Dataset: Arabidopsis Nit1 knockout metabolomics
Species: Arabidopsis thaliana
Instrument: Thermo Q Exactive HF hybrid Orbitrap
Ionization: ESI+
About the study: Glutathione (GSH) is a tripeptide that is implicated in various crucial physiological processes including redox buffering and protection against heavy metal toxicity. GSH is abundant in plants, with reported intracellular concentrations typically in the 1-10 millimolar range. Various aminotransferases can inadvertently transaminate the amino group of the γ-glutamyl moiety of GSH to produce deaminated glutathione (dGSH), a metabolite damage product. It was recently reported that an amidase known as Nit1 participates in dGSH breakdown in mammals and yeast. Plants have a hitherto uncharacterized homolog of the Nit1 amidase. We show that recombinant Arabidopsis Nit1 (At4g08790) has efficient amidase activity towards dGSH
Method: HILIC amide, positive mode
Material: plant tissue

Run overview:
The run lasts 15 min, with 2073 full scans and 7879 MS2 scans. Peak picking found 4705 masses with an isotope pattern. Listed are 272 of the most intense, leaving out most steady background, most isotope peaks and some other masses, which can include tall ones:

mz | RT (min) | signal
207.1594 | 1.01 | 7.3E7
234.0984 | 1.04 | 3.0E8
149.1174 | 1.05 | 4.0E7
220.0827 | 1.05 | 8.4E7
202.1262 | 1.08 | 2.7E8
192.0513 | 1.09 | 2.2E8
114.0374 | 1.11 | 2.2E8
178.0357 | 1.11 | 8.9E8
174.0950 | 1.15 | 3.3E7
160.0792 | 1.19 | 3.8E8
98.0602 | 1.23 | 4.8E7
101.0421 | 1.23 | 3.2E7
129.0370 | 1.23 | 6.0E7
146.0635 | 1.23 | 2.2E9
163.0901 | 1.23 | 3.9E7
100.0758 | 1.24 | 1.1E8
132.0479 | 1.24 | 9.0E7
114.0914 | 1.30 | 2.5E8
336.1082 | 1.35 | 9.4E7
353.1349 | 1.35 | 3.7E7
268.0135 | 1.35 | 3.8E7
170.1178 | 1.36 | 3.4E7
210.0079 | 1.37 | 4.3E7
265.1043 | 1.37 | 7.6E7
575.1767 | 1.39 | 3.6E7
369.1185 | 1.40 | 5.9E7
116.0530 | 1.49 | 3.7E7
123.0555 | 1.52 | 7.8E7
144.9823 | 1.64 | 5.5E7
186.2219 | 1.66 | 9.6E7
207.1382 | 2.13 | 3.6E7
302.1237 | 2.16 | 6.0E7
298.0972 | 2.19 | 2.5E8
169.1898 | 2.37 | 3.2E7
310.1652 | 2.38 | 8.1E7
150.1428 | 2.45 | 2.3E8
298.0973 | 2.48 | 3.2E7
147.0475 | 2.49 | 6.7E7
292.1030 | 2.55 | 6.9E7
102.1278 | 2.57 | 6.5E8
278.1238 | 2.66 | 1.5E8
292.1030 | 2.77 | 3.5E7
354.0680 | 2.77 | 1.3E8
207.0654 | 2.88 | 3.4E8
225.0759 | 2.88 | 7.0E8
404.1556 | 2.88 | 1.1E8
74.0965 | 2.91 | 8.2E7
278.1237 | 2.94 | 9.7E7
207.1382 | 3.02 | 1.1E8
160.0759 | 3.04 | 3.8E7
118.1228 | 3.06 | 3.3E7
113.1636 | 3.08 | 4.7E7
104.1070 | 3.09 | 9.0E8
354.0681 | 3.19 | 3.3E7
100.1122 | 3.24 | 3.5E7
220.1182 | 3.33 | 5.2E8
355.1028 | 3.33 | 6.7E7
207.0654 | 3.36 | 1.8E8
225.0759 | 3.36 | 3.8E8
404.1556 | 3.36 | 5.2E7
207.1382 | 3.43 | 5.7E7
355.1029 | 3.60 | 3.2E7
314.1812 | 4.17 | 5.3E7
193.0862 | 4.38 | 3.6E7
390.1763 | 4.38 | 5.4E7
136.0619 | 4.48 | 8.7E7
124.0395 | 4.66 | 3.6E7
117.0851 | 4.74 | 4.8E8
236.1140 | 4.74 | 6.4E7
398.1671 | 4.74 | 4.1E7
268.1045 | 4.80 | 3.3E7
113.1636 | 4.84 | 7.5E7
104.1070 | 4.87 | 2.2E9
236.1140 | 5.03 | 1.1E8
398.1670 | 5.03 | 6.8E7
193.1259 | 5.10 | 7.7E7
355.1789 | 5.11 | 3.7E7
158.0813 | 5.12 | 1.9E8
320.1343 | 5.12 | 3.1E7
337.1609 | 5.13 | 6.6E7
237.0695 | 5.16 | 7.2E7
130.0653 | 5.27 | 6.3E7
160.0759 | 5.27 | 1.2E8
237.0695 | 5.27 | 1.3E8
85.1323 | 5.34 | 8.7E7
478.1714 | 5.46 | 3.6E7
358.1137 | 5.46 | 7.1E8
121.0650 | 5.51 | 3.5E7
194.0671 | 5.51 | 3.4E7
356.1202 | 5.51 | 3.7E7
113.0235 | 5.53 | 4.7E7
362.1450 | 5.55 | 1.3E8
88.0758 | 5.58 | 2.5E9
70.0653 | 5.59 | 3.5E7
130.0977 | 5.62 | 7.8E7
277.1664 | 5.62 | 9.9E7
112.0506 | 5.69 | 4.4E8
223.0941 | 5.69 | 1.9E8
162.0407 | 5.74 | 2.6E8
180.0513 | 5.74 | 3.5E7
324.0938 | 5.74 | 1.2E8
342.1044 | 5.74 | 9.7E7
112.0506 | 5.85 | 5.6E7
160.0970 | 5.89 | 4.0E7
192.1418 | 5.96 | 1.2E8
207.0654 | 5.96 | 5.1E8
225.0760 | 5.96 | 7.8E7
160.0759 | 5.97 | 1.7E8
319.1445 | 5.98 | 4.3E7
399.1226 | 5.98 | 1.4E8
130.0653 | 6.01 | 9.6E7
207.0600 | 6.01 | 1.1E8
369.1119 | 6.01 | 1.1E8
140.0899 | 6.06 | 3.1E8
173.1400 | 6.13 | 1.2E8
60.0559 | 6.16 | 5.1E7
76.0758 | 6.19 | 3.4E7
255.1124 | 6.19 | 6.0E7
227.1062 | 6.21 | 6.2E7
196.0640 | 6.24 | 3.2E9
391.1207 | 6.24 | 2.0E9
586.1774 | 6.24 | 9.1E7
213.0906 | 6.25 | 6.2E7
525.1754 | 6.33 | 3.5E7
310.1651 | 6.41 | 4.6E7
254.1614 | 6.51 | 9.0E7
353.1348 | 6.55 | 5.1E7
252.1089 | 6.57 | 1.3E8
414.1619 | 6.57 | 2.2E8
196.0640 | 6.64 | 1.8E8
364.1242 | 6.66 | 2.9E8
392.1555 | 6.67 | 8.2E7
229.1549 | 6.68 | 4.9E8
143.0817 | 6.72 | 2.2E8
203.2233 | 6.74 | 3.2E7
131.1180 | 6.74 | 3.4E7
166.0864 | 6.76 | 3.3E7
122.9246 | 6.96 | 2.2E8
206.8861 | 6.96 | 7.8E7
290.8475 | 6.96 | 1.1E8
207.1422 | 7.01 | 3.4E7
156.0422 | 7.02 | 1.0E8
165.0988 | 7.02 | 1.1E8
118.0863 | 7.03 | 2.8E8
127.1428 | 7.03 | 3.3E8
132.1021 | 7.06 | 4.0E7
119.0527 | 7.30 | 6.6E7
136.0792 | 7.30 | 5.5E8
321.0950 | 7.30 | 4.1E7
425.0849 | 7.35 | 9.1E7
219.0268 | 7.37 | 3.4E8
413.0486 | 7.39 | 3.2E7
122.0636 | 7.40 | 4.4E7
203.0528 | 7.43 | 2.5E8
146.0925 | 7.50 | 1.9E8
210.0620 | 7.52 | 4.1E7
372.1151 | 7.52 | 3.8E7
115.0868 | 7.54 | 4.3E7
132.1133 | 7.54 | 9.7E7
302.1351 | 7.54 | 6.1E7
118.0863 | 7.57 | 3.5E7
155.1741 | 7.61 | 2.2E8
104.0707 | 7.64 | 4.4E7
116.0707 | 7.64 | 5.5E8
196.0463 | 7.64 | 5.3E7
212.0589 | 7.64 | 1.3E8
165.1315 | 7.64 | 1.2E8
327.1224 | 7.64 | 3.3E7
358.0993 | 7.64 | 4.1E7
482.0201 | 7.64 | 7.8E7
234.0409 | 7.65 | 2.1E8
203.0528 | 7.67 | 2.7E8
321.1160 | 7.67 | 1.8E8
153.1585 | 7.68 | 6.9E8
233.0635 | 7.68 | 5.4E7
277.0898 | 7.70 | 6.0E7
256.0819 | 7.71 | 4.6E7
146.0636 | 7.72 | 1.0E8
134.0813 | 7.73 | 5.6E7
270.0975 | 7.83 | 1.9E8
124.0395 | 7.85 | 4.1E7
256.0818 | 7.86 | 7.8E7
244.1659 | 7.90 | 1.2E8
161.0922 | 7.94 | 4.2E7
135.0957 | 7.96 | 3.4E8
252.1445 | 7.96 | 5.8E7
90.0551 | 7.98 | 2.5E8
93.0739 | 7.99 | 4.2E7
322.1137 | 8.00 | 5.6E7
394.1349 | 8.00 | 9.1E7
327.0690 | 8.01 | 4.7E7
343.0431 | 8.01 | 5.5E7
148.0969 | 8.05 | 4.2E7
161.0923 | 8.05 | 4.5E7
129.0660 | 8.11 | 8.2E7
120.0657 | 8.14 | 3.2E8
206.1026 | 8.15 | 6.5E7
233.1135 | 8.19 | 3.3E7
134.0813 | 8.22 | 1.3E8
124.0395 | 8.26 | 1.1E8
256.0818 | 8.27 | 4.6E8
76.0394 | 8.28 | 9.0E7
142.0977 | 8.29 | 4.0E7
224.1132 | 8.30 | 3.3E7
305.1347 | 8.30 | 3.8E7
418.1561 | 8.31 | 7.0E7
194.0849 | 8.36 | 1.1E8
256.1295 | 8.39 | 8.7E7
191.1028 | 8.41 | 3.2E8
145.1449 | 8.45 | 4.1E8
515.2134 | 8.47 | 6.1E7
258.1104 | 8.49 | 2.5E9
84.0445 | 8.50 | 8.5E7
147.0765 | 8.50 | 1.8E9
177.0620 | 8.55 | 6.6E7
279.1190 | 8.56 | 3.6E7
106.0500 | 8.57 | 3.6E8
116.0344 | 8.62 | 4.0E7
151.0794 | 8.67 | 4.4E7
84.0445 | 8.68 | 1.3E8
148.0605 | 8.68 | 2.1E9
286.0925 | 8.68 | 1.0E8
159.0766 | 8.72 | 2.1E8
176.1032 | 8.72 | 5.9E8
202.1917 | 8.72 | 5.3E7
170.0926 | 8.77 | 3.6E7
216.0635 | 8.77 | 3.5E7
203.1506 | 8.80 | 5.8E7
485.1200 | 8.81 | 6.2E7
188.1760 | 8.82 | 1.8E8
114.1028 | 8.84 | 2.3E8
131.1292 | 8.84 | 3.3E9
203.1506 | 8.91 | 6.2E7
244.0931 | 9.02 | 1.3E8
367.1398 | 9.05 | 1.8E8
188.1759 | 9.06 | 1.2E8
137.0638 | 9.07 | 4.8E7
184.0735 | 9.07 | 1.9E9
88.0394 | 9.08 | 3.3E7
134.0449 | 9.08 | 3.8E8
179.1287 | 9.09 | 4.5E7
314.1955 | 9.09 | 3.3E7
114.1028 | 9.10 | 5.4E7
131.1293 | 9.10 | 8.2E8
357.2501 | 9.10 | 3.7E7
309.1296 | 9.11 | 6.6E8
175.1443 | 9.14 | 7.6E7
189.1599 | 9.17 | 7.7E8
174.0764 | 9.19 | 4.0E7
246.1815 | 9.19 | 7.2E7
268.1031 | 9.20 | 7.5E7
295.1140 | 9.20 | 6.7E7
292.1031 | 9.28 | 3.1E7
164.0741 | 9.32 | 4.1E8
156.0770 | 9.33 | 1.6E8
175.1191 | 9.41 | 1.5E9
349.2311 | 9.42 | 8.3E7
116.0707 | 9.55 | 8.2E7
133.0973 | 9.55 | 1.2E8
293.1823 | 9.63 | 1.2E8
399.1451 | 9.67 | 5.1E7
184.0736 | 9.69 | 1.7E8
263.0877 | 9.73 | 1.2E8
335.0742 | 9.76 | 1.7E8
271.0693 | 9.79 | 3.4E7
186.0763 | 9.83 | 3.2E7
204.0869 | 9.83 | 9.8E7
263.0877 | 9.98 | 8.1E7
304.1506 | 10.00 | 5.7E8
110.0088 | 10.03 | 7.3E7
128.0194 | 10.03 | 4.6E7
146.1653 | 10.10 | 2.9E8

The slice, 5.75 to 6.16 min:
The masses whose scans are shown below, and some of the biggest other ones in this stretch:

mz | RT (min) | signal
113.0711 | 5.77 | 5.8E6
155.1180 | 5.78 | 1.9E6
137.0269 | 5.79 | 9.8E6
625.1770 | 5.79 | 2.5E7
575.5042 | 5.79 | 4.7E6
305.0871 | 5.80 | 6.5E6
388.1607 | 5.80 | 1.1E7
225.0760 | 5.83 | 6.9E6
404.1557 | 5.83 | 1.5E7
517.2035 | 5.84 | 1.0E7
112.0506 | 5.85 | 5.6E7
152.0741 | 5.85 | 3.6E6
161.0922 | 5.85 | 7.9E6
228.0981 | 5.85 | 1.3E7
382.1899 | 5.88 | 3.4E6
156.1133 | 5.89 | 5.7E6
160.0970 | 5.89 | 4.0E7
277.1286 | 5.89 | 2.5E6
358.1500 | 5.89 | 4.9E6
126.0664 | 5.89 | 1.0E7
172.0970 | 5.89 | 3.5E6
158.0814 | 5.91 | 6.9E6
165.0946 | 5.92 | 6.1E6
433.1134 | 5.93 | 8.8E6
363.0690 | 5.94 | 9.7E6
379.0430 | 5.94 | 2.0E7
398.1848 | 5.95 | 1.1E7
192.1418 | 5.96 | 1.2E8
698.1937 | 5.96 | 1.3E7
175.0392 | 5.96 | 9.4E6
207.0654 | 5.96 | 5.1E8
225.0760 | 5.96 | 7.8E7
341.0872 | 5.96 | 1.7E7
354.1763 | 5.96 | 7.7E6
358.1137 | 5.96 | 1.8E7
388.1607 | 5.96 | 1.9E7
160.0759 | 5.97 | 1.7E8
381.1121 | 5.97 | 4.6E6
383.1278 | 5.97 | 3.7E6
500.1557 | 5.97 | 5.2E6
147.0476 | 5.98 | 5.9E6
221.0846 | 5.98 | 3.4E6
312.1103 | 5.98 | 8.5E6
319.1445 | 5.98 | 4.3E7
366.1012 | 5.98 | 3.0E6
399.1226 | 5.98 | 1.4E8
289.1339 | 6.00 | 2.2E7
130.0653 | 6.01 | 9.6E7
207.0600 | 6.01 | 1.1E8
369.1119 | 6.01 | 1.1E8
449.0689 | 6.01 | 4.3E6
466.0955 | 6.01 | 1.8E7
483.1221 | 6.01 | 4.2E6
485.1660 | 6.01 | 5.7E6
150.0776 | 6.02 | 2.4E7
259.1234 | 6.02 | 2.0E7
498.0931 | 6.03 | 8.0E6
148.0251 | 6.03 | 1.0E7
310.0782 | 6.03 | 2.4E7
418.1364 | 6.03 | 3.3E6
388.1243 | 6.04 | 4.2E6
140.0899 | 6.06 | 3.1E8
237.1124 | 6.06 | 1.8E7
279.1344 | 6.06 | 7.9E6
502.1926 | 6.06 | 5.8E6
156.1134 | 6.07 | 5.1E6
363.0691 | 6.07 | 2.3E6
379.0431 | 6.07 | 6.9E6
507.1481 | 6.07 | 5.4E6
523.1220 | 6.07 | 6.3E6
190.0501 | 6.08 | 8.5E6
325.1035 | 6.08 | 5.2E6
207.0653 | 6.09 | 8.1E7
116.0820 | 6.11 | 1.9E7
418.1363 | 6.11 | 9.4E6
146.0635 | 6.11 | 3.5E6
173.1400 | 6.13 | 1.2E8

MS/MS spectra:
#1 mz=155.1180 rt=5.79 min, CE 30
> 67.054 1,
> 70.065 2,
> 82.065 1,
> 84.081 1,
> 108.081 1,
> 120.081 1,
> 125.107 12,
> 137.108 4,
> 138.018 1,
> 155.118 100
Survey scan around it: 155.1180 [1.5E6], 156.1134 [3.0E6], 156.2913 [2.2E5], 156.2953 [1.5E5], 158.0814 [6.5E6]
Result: Ion formula C8H15N2O+; adduct and structure open.
Peak assignments: m/z 155.118 precursor | m/z 137.108 C8H13N2+ loss of H2O | m/z 125.107 C7H13N2+ loss of CH2O | m/z 120.081 C8H10N+ loss of H2O + NH3 | m/z 108.081 C7H10N+ loss of CH5NO | m/z 84.081 C5H10N+ loss of C3H5NO | m/z 82.065 C5H8N+ loss of C3H7NO | m/z 70.065 C4H8N+ loss of C4H7NO | m/z 67.054 C5H7+ loss of C3H8N2O

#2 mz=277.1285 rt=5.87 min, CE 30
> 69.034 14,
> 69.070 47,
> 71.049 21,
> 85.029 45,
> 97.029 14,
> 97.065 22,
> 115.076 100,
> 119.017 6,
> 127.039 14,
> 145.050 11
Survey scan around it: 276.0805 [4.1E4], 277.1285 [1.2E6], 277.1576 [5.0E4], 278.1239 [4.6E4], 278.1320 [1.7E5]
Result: Ion formula C12H21O7+; adduct and structure open.
Peak assignments: m/z 145.050 C6H9O4+ loss of C6H12O3 | m/z 127.039 C6H7O3+ loss of C6H14O4 | m/z 115.076 C6H11O2+ loss of C6H10O5 | m/z 97.065 C6H9O+ loss of C6H12O6 | m/z 97.029 C5H5O2+ loss of C7H16O5 | m/z 85.029 C4H5O2+ loss of C8H16O5 | m/z 71.049 C4H7O+ | m/z 69.070 C5H9+ | m/z 69.034 C4H5O+

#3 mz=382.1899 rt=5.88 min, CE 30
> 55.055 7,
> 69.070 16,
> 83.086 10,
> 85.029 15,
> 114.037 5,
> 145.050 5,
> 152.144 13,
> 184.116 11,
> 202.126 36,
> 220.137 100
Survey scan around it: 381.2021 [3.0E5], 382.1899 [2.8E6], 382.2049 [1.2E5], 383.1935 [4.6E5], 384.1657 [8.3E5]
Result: Ion formula C16H32NO7S+; adduct and structure open.
Peak assignments: m/z 220.137 C10H22NO2S+ loss of C6H10O5 | m/z 202.126 C10H20NOS+ loss of C6H12O6 | m/z 184.116 C10H18NS+ loss of C6H14O7 | m/z 152.144 C10H18N+ | m/z 145.050 C6H9O4+ | m/z 114.037 C5H8NS+ | m/z 85.029 C4H5O2+ | m/z 83.086 C6H11+ | m/z 69.070 C5H9+ | m/z 55.055 C4H7+

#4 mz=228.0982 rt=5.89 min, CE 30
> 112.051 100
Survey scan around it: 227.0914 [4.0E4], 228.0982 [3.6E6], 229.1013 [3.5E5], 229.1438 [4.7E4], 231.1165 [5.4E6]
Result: [M+H]+ of C9H13N3O4, probably Deoxycytidine, N=c1ccn(C2CC(O)C(CO)O2)c(O)n1. Class: Pyrimidine nucleosides.
Candidates for C9H13N3O4 [M+H]+, with the chance of each: 0.80 Deoxycytidine, N=c1ccn(C2CC(O)C(CO)O2)c(O)n1 | 0.03 O=c1nccc(NC2CC(O)C(CO)O2)[nH]1 | 0.17 something else
Peak assignments: m/z 112.051 C4H6N3O+ (*n1ccc(=N)nc1O)

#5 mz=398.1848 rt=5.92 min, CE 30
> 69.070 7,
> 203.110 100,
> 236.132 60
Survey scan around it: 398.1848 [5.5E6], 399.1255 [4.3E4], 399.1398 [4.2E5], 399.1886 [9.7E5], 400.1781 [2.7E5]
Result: Ion formula probably C16H32NO8S+.
Peak assignments: m/z 236.132 C10H22NO3S+ loss of C6H10O5 | m/z 203.110 C10H19O2S+ loss of C6H13NO6 | m/z 69.070 C5H9+

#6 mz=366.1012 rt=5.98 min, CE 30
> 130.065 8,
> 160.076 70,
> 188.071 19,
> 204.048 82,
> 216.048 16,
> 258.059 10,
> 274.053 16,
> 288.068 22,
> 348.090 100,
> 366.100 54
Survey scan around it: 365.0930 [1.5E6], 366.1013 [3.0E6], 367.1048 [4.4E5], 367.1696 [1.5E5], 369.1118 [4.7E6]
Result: Ion formula C17H20NO6S+; adduct and structure open. This ion alone may not settle the call.
Peak assignments: m/z 366.100 precursor | m/z 348.090 C17H18NO5S+ loss of H2O | m/z 288.068 C15H14NO3S+ loss of C2H6O3 | m/z 274.053 C14H12NO3S+ loss of C3H8O3 | m/z 258.059 C14H12NO2S+ loss of C3H8O4 | m/z 216.048 C12H10NOS+ loss of C5H10O5 | m/z 204.048 C11H10NOS+ loss of C6H10O5 | m/z 188.071 C11H10NO2+ loss of C6H10O4S | m/z 160.076 C10H10NO+ | m/z 130.065 C9H8N+

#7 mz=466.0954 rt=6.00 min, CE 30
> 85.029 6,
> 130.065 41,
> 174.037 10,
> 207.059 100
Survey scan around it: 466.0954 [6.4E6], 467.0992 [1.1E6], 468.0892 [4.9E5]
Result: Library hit: Indolylmethyl glucosinolate; C16H20N2O9S2; [M+NH4]+; O=S(=O)(O)ON=C(Cc1c[nH]c2ccccc12)SC1OC(CO)C(O)C(O)C1O.
Peak assignments: m/z 207.059 C10H11N2OS+ | m/z 174.037 C10H8NS+ | m/z 130.065 C9H8N+ indolylmethyl (quinolinium) | m/z 85.029 C4H5O2+

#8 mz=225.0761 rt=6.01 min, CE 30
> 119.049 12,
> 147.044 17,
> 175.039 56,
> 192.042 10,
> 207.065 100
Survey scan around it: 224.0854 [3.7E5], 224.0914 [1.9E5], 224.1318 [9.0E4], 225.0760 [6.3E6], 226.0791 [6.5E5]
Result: [M+H]+, C11H12O5, COc1cc(C=CC(=O)O)cc(OC)c1O, Sinapic acid [level 2]. (Phenylpropanoids and polyketides > Cinnamic acids and derivatives).
Peak assignments: m/z 207.065 C11H11O4+ loss of H2O | m/z 192.042 C10H8O4+• | m/z 175.039 C10H7O3+ | m/z 147.044 C9H7O2+ coumaroyl acylium | m/z 119.049 C8H7O+ loss of C3H6O4

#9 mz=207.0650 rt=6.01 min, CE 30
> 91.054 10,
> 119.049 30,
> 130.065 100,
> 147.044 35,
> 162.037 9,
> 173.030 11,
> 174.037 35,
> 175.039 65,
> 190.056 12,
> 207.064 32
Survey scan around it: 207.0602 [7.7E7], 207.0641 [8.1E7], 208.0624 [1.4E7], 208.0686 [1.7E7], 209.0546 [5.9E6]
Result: Ion formula C11H11O4+; adduct and structure open. Possibly formed in the source.

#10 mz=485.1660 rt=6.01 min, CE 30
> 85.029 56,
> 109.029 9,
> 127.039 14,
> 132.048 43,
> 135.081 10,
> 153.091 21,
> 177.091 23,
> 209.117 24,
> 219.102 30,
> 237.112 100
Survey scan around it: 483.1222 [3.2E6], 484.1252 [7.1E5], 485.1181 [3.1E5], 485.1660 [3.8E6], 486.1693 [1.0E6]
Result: Ion C22H29O12+, likely [M+H]+ of C22H28O12; structure open.
Peak assignments: m/z 237.112 C13H17O4+ | m/z 219.102 C13H15O3+ | m/z 209.117 C12H17O3+ | m/z 177.091 C11H13O2+ | m/z 153.091 C9H13O2+ | m/z 135.081 C9H11O+ | m/z 127.039 C6H7O3+ | m/z 109.029 C6H5O2+ | m/z 85.029 C4H5O2+

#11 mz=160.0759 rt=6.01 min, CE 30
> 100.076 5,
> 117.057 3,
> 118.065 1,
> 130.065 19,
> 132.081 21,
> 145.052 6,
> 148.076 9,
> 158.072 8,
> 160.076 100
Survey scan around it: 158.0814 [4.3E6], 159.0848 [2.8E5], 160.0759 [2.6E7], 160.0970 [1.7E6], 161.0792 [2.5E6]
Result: Ion formula C10H10NO+; adduct and structure open. Class: Indoles and derivatives.
Peak assignments: m/z 145.052 C9H7NO+• | m/z 132.081 C9H10N+ loss of CO | m/z 130.065 C9H8N+ loss of CH2O | m/z 118.065 C8H8N+ loss of C2H2O | m/z 117.057 C8H7N+•

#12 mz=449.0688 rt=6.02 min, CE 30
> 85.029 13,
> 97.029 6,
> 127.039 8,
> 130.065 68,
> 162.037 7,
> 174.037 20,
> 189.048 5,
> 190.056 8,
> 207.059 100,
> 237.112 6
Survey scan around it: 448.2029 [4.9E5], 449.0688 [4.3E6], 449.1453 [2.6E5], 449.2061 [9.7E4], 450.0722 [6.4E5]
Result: Elutes with scan 7, and the two masses fit one molecule, C16H20N2O9S2, as [M+NH4]+ there and [M+H]+ here. Putatively Indolylmethyl glucosinolate (C16H20N2O9S2, [M+H]+): N(OS(=O)(=O)O)=C(Cc1c[nH]c2ccccc12)SC1OC(CO)C(O)C(O)C1O Isomers are not excluded. (Organooxygen compounds).
Peak assignments: m/z 207.059 C10H11N2OS+ | m/z 189.048 C10H9N2S+ | m/z 174.037 C10H8NS+ | m/z 162.037 C9H8NS+ | m/z 130.065 C9H8N+ indolylmethyl (quinolinium) | m/z 127.039 C6H7O3+ | m/z 97.029 C5H5O2+ | m/z 85.029 C4H5O2+

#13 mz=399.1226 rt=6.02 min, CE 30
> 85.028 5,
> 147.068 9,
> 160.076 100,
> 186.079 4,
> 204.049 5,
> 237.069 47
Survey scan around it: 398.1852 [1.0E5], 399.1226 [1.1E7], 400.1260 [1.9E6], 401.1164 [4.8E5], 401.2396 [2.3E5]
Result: Ion C17H23N2O7S+, likely [M+H]+ of C17H22N2O7S; structure open.
Candidates for C17H22N2O7S [M+H]+, with the chance of each: 0.49 COc1cccc2[nH]cc(CC(=NO)SC3OC(CO)C(O)C(O)C3O)c12 | 0.51 something else
Peak assignments: m/z 237.069 C11H13N2O2S+ loss of C6H10O5 | m/z 204.049 C11H10NOS+ loss of C6H13NO6 | m/z 160.076 C10H10NO+ | m/z 85.028 C4H5O2+

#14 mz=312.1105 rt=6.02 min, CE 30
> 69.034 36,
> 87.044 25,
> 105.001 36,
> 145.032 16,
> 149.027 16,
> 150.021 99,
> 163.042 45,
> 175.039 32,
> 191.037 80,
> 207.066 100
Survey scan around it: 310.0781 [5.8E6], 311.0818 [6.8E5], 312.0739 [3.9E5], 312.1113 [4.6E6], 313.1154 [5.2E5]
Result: Ion formula probably C11H22NO7S+.
Peak assignments: m/z 207.066 C11H11O4+ | m/z 191.037 C7H11O4S+ loss of C4H11NO3 | m/z 175.039 C10H7O3+ | m/z 163.042 C6H11O3S+ loss of C5H11NO4 | m/z 149.027 C5H9O3S+ loss of C6H13NO4 | m/z 145.032 C6H9O2S+ loss of C5H13NO5 | m/z 105.001 C3H5O2S+ | m/z 87.044 C4H7O2+ | m/z 69.034 C4H5O+

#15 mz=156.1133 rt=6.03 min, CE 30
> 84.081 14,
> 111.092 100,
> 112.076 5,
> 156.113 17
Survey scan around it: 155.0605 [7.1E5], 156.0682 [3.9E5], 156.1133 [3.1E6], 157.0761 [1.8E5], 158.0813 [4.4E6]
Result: Ion C7H14N3O+, likely [M+H]+ of C7H13N3O; structure open. Class: Carboxylic acids and derivatives.
Peak assignments: m/z 156.113 precursor | m/z 112.076 C6H10NO+ loss of CH4N2 | m/z 111.092 C6H11N2+ loss of CH3NO | m/z 84.081 C5H10N+ loss of C2H4N2O

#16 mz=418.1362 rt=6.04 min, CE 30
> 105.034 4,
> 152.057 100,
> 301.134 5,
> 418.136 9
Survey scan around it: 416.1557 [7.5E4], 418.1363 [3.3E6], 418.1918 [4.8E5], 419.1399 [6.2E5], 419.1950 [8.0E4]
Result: Ion C18H20N5O7+, likely [M+H]+ of C18H19N5O7; structure open. Class: Purine nucleosides. This scan alone may not settle the call.
Peak assignments: m/z 418.136 precursor | m/z 152.057 C5H6N5O+ | m/z 105.034 C7H5O+

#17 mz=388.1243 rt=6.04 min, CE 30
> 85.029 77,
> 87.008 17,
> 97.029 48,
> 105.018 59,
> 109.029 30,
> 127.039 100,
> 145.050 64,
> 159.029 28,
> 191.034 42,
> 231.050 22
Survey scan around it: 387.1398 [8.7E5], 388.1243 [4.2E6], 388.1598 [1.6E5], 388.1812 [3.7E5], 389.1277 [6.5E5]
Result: Ion C16H22NO10+, likely [M+NH4]+ of C16H18O10; structure open.
Candidates for C16H18O10 [M+NH4]+, with the chance of each: 0.15 O=C(O)CC(=O)OCC1OC(OC(=O)c2ccccc2)C(O)C(O)C1O (in silico) | 0.03 O=Cc1ccccc1OC1OC(COC(=O)CC(=O)O)C(O)C(O)C1O (in silico) | 0.82 something else
Peak assignments: m/z 231.050 C9H11O7+ loss of C7H11NO3 | m/z 191.034 C10H7O4+ loss of C6H15NO6 | m/z 159.029 C6H7O5+ | m/z 145.050 C6H9O4+ | m/z 127.039 C6H7O3+ | m/z 109.029 C6H5O2+ | m/z 105.018 C3H5O4+ | m/z 97.029 C5H5O2+ | m/z 87.008 C3H3O3+ | m/z 85.029 C4H5O2+

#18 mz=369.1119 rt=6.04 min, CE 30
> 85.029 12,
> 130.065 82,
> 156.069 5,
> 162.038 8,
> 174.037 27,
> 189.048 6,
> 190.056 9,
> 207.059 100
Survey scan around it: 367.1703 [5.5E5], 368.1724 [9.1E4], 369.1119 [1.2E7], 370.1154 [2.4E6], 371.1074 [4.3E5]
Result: [M+H]+ of C16H20N2O6S, probably 3-Indolylmethyldesulfoglucosinolate, OCC1OC(SC(Cc2c[nH]c3ccccc23)=NO)C(O)C(O)C1O.
Candidates for C16H20N2O6S [M+H]+, with the chance of each: 0.78 3-Indolylmethyldesulfoglucosinolate, OCC1OC(SC(Cc2c[nH]c3ccccc23)=NO)C(O)C(O)C1O | 0.22 something else
Peak assignments: m/z 207.059 C10H11N2OS+ (*SC(Cc1c[nH]c2ccccc12)=NO) | m/z 189.048 C10H9N2S+ loss of C6H12O6 | m/z 174.037 C10H8NS+ loss of C6H13NO6 | m/z 162.038 C9H8NS+ | m/z 130.065 C9H8N+ indolylmethyl (quinolinium) | m/z 85.029 C4H5O2+

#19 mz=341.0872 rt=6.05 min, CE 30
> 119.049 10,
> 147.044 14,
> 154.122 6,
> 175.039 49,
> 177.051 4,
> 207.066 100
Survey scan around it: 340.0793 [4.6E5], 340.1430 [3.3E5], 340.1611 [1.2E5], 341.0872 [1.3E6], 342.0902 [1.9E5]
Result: [M+H]+ of C15H16O9. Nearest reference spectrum Sinapoyl malate, O=C(C=Cc1cc(OC)c(O)c(OC)c1)OC(CC(=O)O)C(=O)O; the fit is partial, so an isomer is as likely.
Peak assignments: m/z 207.066 C11H11O4+ loss of C4H6O5 | m/z 175.039 C10H7O3+ loss of C5H10O6 | m/z 147.044 C9H7O2+ loss of C6H10O7 | m/z 119.049 C8H7O+

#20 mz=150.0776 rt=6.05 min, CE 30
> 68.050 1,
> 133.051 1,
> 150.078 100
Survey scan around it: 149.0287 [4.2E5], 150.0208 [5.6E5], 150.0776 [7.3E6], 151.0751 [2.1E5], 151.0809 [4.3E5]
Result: Ion C6H8N5+, likely [M+H]+ of C6H7N5; structure open.
Candidates for C6H7N5 [M+H]+, with the chance of each: 0.16 6-amino-9-methyl-9H-purin-9-ium, CN1C=Nc2c(N)ncnc21 | 0.16 7-Methyladenine, Cn1cnc2ncnc(N)c21 | 0.68 something else
Peak assignments: m/z 150.078 precursor | m/z 133.051 C6H5N4+ loss of NH3 | m/z 68.050 C4H6N+ loss of C2H2N4

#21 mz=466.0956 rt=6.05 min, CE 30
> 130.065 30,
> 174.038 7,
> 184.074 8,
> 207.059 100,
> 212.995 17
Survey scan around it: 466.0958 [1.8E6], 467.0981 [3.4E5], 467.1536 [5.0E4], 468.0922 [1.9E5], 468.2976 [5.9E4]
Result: Ion C16H24N3O9S2+, likely [M+NH4]+ of C16H20N2O9S2; structure open. Class: Organooxygen compounds.
Peak assignments: m/z 207.059 C10H11N2OS+ | m/z 174.038 C10H8NS+ | m/z 130.065 C9H8N+

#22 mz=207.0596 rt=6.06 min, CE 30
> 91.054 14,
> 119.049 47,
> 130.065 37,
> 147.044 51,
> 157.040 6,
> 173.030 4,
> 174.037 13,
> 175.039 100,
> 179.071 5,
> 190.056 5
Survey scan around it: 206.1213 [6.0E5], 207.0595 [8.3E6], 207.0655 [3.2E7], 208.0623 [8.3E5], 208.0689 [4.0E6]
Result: Ion formula probably C10H11N2OS+. This scan alone may not settle the call. The spectrum may be mixed.

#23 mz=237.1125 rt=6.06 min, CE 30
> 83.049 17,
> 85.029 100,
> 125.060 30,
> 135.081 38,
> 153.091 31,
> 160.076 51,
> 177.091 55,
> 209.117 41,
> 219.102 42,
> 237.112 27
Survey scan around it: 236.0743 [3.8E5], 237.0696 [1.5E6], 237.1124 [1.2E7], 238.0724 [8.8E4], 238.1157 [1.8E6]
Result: Ion C13H17O4+, likely [M+H]+ of C13H16O4; structure open.
Candidates for C13H16O4 [M+H]+, with the chance of each: 0.05 CC1(C)CC(=O)C2=C(C1)OC1OC(=O)CC21C | 0.05 CC1(C)CC(=O)C2=C(C1)OC1(C)OC(=O)CC21 | 0.90 something else
Peak assignments: m/z 237.112 precursor | m/z 219.102 C13H15O3+ loss of H2O | m/z 209.117 C12H17O3+ loss of CO | m/z 177.091 C11H13O2+ loss of C2H4O2 | m/z 153.091 C9H13O2+ loss of C4H4O2 | m/z 135.081 C9H11O+ loss of C4H6O3 | m/z 125.060 C7H9O2+ loss of C6H8O2 | m/z 85.029 C4H5O2+ loss of C9H12O2 | m/z 83.049 C5H7O+ loss of C8H10O3

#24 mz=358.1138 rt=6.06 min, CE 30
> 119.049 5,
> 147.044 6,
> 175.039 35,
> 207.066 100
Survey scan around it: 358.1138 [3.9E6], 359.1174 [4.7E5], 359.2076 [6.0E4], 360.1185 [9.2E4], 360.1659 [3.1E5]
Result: Comes out with scan 19, and together they fit one molecule, C15H16O9, as [M+H]+ there and [M+NH4]+ here. The ion is then C15H20NO9+.
Peak assignments: m/z 207.066 C11H11O4+ loss of C4H9NO5 | m/z 175.039 C10H7O3+ loss of C5H13NO6 | m/z 147.044 C9H7O2+ | m/z 119.049 C8H7O+

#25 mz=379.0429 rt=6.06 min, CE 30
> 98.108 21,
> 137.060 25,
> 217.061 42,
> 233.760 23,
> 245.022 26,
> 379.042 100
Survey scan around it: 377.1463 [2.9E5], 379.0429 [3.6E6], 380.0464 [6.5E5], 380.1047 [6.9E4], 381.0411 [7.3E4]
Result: Ion formula C15H16KO9+; adduct and structure open. This ion alone may not settle the call.

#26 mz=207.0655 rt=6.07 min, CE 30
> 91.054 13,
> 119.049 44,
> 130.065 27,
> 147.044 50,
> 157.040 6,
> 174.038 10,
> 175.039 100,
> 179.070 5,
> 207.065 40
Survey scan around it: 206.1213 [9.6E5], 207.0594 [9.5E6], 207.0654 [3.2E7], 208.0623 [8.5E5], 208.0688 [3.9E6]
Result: Comes out with scan 8, and the two masses fit one molecule, C11H12O5, as [M+H]+ there and [M+H-H2O]+ here. The ion is then C11H11O4+.
Peak assignments: m/z 207.065 precursor | m/z 179.070 C10H11O3+ loss of CO | m/z 175.039 C10H7O3+ loss of CH4O | m/z 147.044 C9H7O2+ loss of C2H4O2 | m/z 119.049 C8H7O+ loss of C3H4O3 | m/z 91.054 C7H7+ loss of C4H4O4

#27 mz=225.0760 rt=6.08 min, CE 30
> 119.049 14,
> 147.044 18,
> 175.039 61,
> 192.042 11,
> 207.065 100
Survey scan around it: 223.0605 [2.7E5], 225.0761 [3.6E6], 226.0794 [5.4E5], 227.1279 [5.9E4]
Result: Sinapic acid, C11H12O5, [M+H]+, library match (level 2). SMILES COc1cc(C=CC(=O)O)cc(OC)c1O Isomers are not excluded.
Peak assignments: m/z 207.065 C11H11O4+ loss of H2O | m/z 192.042 C10H8O4+• | m/z 175.039 C10H7O3+ | m/z 147.044 C9H7O2+ coumaroyl acylium | m/z 119.049 C8H7O+ loss of C3H6O4

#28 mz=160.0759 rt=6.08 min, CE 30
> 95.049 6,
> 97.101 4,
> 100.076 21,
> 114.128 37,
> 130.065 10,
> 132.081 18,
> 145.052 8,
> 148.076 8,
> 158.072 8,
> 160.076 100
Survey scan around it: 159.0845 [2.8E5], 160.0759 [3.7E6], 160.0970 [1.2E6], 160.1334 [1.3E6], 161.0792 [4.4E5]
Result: Elutes with scan 13, whose fragments include this mass, so it may be a piece formed before the scan. Going by this scan only: Ion formula C10H10NO+; adduct and structure open. This scan alone may not settle the call.

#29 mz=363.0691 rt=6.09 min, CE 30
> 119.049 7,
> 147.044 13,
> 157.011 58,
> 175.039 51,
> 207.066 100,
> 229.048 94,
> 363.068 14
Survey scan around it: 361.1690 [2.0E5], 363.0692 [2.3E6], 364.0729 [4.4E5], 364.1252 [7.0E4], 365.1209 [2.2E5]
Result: [M+Na]+ of C15H16O9, probably Sinapoyl malate, COc1cc(C=CC(=O)OC(CC(=O)O)C(=O)O)cc(OC)c1O. Class: Cinnamic acids and derivatives.
Candidates for C15H16O9 [M+Na]+, with the chance of each: 0.83 Sinapoyl malate, COc1cc(C=CC(=O)OC(CC(=O)O)C(=O)O)cc(OC)c1O | 0.17 something else
Peak assignments: m/z 363.068 precursor | m/z 229.048 C11H10NaO4+ loss of C4H6O5 | m/z 207.066 C11H11O4+ (*C(=O)C=Cc1cc(OC)c(O)c(OC)c1) | m/z 175.039 C10H7O3+ loss of C5H9NaO6 | m/z 157.011 C4H6NaO5+ | m/z 147.044 C9H7O2+ coumaroyl acylium | m/z 119.049 C8H7O+

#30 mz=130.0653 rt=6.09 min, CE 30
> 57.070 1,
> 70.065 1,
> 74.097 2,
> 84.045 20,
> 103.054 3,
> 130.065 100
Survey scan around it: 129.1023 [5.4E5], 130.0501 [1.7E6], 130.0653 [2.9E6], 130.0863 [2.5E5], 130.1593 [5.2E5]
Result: Comes out with scan 18, whose fragments include this mass, so it may be a piece formed before the scan. Going by this scan only: Ion formula C9H8N+; adduct and structure open. This scan alone may not settle the call.

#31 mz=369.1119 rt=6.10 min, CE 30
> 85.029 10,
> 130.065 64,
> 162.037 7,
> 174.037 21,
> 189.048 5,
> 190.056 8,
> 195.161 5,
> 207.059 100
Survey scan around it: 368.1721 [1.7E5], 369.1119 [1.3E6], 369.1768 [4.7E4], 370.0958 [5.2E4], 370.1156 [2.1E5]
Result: [M+H]+ of C16H20N2O6S, probably 3-Indolylmethyldesulfoglucosinolate, OCC1OC(SC(Cc2c[nH]c3ccccc23)=NO)C(O)C(O)C1O.
Candidates for C16H20N2O6S [M+H]+, with the chance of each: 0.78 3-Indolylmethyldesulfoglucosinolate, OCC1OC(SC(Cc2c[nH]c3ccccc23)=NO)C(O)C(O)C1O | 0.22 something else
Peak assignments: m/z 207.059 C10H11N2OS+ (*SC(Cc1c[nH]c2ccccc12)=NO) | m/z 189.048 C10H9N2S+ loss of C6H12O6 | m/z 174.037 C10H8NS+ loss of C6H13NO6 | m/z 162.037 C9H8NS+ | m/z 130.065 C9H8N+ indolylmethyl (quinolinium) | m/z 85.029 C4H5O2+

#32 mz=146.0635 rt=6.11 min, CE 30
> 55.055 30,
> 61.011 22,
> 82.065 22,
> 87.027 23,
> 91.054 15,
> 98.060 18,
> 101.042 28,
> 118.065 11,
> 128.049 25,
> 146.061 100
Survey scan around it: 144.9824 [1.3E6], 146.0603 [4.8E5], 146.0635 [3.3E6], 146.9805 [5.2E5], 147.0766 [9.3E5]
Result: Precursor loses CH3NO to 101.042, CH4S to 98.060. Small ions: 98.060 C5H8NO+, 82.065 C5H8N+, 55.055 C4H7+.

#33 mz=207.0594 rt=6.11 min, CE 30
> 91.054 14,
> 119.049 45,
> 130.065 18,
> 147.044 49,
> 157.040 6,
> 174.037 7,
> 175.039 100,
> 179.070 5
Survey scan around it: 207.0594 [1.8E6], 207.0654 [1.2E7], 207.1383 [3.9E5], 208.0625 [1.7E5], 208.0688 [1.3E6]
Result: Ion formula probably C10H11N2OS+. This scan alone may not settle the call. Some main peaks are unassigned, so the spectrum may be mixed. The spectrum may be mixed.

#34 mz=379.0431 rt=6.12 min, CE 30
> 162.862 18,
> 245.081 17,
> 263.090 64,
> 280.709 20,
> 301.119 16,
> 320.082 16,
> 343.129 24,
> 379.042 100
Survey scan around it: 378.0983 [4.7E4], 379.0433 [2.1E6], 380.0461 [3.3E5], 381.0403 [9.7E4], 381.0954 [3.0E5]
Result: Appears at about the same time as scan 29, and the two masses fit one molecule, C15H16O9, as [M+Na]+ there and [M+K]+ here. The ion is then C15H16KO9+.

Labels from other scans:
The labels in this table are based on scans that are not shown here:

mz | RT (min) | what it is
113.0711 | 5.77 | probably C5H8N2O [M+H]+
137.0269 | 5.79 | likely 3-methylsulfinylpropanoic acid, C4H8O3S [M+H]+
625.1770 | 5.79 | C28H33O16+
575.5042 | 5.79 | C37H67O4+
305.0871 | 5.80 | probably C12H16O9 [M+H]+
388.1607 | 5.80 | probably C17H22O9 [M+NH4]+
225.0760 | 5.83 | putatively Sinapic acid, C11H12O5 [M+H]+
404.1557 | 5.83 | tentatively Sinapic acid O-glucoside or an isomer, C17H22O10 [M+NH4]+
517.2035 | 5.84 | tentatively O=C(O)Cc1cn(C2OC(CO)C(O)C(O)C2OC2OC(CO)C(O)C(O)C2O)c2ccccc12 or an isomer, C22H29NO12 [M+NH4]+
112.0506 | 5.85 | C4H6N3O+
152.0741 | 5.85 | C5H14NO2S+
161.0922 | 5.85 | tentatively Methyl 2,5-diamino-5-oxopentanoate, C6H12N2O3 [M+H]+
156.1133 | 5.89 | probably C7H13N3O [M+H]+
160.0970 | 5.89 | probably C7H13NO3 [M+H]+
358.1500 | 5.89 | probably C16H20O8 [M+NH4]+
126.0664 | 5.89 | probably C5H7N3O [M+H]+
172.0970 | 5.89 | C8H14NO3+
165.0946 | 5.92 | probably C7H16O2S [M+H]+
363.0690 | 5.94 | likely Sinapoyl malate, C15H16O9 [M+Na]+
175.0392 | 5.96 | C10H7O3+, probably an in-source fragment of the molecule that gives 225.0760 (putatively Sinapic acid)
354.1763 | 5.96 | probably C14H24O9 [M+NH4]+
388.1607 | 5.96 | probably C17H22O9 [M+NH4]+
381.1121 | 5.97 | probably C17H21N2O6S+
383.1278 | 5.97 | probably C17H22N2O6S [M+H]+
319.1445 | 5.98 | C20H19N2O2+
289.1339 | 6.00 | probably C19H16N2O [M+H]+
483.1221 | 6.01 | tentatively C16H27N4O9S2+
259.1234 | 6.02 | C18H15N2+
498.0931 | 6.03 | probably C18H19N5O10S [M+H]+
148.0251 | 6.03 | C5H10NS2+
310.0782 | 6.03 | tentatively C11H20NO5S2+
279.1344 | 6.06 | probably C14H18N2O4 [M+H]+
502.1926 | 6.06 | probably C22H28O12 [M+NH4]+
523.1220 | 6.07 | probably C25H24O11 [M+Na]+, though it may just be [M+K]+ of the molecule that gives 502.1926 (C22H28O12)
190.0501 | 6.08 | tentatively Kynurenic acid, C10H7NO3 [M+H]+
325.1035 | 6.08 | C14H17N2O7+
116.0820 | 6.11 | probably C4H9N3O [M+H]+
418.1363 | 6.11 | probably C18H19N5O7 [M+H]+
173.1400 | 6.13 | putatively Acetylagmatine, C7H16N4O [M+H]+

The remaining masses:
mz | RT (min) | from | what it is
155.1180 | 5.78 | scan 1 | C8H15N2O+
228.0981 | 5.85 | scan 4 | likely Deoxycytidine, C9H13N3O4 [M+H]+
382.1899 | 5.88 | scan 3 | C16H32NO7S+
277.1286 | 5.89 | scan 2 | C12H21O7+
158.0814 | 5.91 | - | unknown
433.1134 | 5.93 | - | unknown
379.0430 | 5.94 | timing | probably [M+K]+ of the molecule that gives 363.0690 (likely Sinapoyl malate)
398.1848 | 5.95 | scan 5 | tentatively C16H32NO8S+
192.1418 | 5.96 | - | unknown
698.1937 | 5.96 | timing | probably [2M+NH4]+ of the molecule that gives 363.0690 (likely Sinapoyl malate)
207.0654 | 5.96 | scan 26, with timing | probably [M+H-H2O]+ of the molecule that gives 225.0760 (putatively Sinapic acid)
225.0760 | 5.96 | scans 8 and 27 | putatively Sinapic acid, C11H12O5 [M+H]+
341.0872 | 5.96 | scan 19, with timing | probably [M+H]+ of the molecule that gives 363.0690 (likely Sinapoyl malate)
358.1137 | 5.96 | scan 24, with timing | probably [M+NH4]+ of the molecule that gives 363.0690 (likely Sinapoyl malate)
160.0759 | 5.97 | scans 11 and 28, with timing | C10H10NO+, probably an in-source fragment of the molecule that gives 399.1226 (C17H22N2O7S)
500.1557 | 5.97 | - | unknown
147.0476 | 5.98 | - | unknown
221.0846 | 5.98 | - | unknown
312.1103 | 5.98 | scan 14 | tentatively C11H22NO7S+
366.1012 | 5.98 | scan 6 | probably C17H20NO6S+
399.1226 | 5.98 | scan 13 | probably C17H22N2O7S [M+H]+
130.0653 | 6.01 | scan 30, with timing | C9H8N+, probably an in-source fragment of the molecule that gives 369.1119 (likely 3-Indolylmethyldesulfoglucosinolate)
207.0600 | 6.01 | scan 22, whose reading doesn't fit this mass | unknown
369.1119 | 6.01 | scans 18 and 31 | likely 3-Indolylmethyldesulfoglucosinolate, C16H20N2O6S [M+H]+
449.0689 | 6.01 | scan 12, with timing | probably [M+H]+ of the molecule that gives 466.0955 (putatively Indolylmethyl glucosinolate)
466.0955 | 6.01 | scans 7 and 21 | putatively Indolylmethyl glucosinolate, C16H20N2O9S2 [M+NH4]+
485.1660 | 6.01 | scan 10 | probably C22H28O12 [M+H]+
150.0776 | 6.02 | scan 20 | probably C6H7N5 [M+H]+
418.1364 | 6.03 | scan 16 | probably C18H19N5O7 [M+H]+
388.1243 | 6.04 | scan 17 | probably C16H18O10 [M+NH4]+
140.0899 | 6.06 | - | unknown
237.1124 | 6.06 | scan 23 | probably C13H16O4 [M+H]+
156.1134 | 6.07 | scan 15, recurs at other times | probably C7H13N3O [M+H]+ (perhaps background, or a peak's tail)
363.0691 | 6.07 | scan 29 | likely Sinapoyl malate, C15H16O9 [M+Na]+
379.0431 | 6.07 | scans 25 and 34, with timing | probably [M+K]+ of the molecule that gives 363.0691 (likely Sinapoyl malate)
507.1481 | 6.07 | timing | probably [M+Na]+ of the molecule that gives 502.1926 (C22H28O12)
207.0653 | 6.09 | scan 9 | probably C11H11O4+
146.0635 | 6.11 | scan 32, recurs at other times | unknown (perhaps background, or a peak's tail)

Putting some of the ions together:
- At 5.94 min, 5 masses probably come from one molecule, likely Sinapoyl malate (C15H16O9): 363.0690 [M+Na]+, 341.0872 [M+H]+, 358.1137 [M+NH4]+, 379.0430 [M+K]+ and 698.1937 [2M+NH4]+.
- At 5.96 min, 3 masses probably come from one molecule, putatively Sinapic acid (C11H12O5): 225.0760 [M+H]+, 207.0654 [M+H-H2O]+ and 175.0392 fragment.
- At 5.98 min, 2 masses probably come from one molecule, C17H22N2O7S: 399.1226 [M+H]+ and 160.0759 fragment.
- At 6.01 min, 2 masses probably come from one molecule, likely 3-Indolylmethyldesulfoglucosinolate (C16H20N2O6S): 369.1119 [M+H]+ and 130.0653 fragment.
- At 6.01 min, 2 masses probably come from one molecule, putatively Indolylmethyl glucosinolate (C16H20N2O9S2): 466.0955 [M+NH4]+ and 449.0689 [M+H]+.
- At 6.06 min, 2 masses probably come from one molecule, C22H28O12: 502.1926 [M+NH4]+ and 507.1481 [M+Na]+.
- At 6.07 min, 2 masses probably come from one molecule, likely Sinapoyl malate (C15H16O9): 363.0691 [M+Na]+ and 379.0431 [M+K]+.